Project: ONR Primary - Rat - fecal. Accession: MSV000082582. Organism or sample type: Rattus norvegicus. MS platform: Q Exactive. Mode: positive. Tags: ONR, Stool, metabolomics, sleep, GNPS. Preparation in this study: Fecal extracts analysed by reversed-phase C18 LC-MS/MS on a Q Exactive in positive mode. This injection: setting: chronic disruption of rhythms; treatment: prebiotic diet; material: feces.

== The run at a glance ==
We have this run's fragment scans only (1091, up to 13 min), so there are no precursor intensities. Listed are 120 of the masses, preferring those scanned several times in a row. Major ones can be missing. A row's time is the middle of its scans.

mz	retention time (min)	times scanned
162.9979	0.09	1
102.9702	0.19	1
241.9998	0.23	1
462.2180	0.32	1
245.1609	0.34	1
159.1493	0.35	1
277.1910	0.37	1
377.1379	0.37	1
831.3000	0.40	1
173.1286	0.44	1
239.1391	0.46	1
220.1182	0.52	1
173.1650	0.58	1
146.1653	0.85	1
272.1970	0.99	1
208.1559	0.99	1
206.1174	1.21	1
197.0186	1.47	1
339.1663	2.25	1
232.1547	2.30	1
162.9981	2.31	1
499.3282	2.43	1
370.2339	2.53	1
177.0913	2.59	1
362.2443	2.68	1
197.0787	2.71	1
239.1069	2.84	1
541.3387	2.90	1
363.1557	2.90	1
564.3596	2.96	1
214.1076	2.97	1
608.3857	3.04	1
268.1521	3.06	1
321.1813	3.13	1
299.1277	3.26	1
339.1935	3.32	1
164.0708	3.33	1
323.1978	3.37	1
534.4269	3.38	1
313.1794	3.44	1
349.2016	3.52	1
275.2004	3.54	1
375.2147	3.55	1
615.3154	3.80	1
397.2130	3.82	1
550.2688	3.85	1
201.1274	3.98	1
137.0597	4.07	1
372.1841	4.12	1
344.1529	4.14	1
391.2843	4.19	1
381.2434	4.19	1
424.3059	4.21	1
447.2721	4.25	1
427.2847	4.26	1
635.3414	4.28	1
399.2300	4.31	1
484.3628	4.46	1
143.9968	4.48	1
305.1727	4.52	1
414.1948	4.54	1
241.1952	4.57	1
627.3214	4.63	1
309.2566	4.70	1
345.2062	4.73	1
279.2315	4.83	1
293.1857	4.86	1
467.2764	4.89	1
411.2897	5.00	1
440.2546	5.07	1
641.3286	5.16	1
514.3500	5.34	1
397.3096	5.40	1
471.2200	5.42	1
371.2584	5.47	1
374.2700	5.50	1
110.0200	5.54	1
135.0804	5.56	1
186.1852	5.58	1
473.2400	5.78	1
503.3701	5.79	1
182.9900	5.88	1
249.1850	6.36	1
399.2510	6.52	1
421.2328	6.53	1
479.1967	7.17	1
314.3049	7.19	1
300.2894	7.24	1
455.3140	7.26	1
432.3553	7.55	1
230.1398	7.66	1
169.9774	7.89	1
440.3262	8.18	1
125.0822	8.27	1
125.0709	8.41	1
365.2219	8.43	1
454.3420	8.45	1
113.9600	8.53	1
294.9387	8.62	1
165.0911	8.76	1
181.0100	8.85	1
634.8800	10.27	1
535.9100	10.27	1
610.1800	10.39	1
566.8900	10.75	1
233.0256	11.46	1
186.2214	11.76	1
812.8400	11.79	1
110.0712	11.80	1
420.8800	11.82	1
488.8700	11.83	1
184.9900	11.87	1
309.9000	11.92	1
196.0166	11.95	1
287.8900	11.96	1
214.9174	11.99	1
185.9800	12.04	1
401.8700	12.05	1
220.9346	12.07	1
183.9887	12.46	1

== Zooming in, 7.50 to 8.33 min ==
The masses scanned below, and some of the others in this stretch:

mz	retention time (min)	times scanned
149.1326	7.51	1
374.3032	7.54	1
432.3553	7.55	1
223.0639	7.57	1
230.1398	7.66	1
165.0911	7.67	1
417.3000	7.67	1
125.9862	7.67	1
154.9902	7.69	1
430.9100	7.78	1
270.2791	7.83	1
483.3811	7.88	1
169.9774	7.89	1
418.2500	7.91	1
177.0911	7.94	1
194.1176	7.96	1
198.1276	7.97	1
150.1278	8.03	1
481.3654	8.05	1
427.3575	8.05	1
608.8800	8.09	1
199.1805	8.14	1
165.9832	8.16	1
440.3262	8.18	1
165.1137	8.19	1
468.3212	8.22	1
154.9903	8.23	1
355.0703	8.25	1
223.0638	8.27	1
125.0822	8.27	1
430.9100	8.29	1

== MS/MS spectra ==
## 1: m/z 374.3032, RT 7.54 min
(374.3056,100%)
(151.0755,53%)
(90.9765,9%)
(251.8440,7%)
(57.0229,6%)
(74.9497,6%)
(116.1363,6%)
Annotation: Ion formula C22H41NNaO2+; adduct and structure open. Another ion of the same compound would help confirm this.
Peak formulas, by exact mass:
151.0755 C9H11O2+
374.3056 C22H41NNaO2+ precursor

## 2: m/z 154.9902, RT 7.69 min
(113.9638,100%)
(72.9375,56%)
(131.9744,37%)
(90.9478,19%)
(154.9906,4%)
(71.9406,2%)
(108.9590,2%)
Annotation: Likely inorganic or metal-containing ion.

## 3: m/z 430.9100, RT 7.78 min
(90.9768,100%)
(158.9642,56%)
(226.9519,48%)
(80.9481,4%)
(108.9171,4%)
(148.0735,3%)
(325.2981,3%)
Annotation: Likely salt cluster ion.

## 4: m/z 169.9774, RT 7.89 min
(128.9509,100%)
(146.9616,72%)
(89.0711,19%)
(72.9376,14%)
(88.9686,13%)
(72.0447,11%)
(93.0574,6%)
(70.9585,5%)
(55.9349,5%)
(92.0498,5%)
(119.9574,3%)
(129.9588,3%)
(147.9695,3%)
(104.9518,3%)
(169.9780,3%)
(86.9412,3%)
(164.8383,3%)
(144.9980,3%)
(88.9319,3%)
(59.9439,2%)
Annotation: Likely inorganic or metal-containing ion.

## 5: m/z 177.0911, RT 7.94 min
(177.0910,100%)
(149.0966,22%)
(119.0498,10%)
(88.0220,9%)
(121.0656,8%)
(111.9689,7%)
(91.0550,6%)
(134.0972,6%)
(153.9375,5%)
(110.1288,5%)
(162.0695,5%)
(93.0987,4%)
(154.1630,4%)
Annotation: Ion C11H13O2+, likely [M+H]+ of C11H12O2; structure open.
Possible structures for C11H12O2 [M+H]+ (probability):
3-(4-methoxyphenyl)-2-methylprop-2-enal, COc1ccc(C=C(C)C=O)cc1, p=0.22
2,2-dimethyl-3H-1-benzofuran-6-carbaldehyde, CC1(C)Cc2ccc(C=O)cc2O1, p=0.05
other, p=0.73
Peak formulas, by exact mass:
91.0550 C7H7+
119.0498 C8H7O+
121.0656 C8H9O+
149.0966 C10H13O+
177.0910 C11H13O2+ precursor

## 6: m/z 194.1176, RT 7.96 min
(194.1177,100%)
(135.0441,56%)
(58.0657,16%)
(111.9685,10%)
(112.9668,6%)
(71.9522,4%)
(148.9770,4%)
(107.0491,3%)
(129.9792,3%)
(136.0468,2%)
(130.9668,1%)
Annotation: Ion C11H16NO2+, likely [M]+ of C11H16NO2; structure open.
Possible structures for C11H16NO2 [M]+ (probability):
(4-carboxyphenyl)methyl-trimethylazanium, C[N+](C)(C)Cc1ccc(C(=O)O)cc1, p=0.53
other, p=0.47
Peak formulas, by exact mass:
58.0657 C3H8N+
107.0491 C7H7O+
135.0441 C8H7O2+
194.1177 C11H16NO2+ precursor

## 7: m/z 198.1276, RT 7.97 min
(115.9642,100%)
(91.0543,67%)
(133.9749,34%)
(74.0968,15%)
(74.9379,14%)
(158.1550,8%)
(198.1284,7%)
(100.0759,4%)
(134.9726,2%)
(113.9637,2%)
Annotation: Ion formula C14H16N+; adduct and structure open. Much of the strong signal is not assigned to this ion.

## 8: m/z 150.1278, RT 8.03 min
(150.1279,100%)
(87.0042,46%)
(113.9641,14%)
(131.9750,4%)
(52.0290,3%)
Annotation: Tentative composition C10H16N+.

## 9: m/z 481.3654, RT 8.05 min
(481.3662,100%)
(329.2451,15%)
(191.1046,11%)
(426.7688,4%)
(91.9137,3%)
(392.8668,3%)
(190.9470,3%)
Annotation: Tentative composition C30H50NaO3+. A better scan would help confirm this.
Peak formulas, by exact mass:
191.1046 C10H16NaO2+
329.2451 C20H34NaO2+
481.3662 C30H50NaO3+ precursor

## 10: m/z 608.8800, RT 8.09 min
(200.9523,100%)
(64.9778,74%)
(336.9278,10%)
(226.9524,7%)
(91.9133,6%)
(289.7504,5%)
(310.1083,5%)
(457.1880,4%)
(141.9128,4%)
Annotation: Likely inorganic or metal-containing ion.

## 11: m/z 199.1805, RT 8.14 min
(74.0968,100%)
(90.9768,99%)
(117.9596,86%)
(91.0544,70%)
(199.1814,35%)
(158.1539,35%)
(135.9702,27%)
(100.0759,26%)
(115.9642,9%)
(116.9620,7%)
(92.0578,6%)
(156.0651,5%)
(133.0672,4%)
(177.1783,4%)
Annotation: Tentative composition C11H23N2O+.
Peak formulas, by exact mass:
74.0968 C4H12N+
91.0544 C7H7+
100.0759 C5H10NO+
158.1539 C9H20NO+
199.1814 C11H23N2O+ precursor

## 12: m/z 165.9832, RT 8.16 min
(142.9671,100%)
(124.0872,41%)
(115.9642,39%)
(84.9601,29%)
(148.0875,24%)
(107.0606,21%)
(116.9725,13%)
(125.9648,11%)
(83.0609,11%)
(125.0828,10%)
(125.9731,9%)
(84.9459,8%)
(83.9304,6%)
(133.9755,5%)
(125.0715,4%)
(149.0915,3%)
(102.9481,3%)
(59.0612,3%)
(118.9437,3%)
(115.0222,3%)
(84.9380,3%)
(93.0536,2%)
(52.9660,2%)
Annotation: Likely inorganic or metal-containing ion.

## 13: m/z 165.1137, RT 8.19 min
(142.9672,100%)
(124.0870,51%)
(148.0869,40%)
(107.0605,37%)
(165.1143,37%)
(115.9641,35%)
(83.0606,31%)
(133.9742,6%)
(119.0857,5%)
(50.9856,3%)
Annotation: Tentative composition C8H13N4+.
Peak formulas, by exact mass:
83.0606 C4H7N2+
107.0605 C6H7N2+
124.0870 C6H10N3+
148.0869 C8H10N3+
165.1143 C8H13N4+ precursor

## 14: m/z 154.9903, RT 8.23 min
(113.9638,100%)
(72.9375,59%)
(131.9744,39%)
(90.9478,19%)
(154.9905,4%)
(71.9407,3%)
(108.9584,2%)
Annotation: Likely inorganic or metal-containing ion.

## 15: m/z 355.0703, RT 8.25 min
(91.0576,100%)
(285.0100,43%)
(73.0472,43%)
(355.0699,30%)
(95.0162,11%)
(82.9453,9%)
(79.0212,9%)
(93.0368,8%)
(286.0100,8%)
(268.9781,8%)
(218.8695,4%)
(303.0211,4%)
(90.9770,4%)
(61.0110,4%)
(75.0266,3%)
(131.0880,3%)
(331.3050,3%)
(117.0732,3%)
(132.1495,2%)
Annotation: Likely siloxane background ion.

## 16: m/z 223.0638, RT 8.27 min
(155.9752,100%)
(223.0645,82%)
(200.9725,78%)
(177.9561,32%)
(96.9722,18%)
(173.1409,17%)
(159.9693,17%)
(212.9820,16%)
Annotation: Likely metal adduct ion.

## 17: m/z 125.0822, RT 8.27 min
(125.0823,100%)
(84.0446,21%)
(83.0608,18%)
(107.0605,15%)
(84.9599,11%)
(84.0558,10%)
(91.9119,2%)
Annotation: Tentative composition C5H9N4+.

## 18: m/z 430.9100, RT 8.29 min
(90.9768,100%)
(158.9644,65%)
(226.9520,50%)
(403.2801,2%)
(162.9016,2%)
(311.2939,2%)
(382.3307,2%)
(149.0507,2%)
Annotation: Likely salt cluster ion.

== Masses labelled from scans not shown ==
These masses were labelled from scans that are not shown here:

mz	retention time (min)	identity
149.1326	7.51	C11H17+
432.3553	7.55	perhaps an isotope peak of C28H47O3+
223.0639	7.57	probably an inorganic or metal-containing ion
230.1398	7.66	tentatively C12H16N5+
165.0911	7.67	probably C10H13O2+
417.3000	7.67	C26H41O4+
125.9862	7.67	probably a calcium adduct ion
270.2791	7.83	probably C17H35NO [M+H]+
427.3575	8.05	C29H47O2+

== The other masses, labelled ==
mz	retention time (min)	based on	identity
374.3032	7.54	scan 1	probably C22H41NNaO2+
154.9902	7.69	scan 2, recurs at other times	probably an inorganic or metal-containing ion (perhaps background, or a peak's tail)
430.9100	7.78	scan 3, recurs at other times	probably a salt cluster ion (perhaps background, or a peak's tail)
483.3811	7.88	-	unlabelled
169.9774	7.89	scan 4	probably an inorganic or metal-containing ion
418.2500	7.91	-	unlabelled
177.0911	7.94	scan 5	probably C11H12O2 [M+H]+
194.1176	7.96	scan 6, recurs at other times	probably C11H16NO2 [M]+ (perhaps background, or a peak's tail)
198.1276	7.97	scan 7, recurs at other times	probably C14H16N+ (the spectrum may be mixed) (perhaps background, or a peak's tail)
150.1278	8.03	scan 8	tentatively C10H16N+
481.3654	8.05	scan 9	tentatively C30H50NaO3+
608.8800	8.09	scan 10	probably an inorganic or metal-containing ion
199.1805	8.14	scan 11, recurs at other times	tentatively C11H23N2O+ (perhaps background, or a peak's tail)
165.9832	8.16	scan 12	probably an inorganic or metal-containing ion
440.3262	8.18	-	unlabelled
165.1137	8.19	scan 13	tentatively C8H13N4+
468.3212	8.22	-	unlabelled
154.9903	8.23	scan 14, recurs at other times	probably an inorganic or metal-containing ion (perhaps background, or a peak's tail)
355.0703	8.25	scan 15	probably a siloxane background ion
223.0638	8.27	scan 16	probably a metal adduct ion
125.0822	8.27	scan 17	tentatively C5H9N4+
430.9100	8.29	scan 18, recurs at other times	probably a salt cluster ion (perhaps background, or a peak's tail)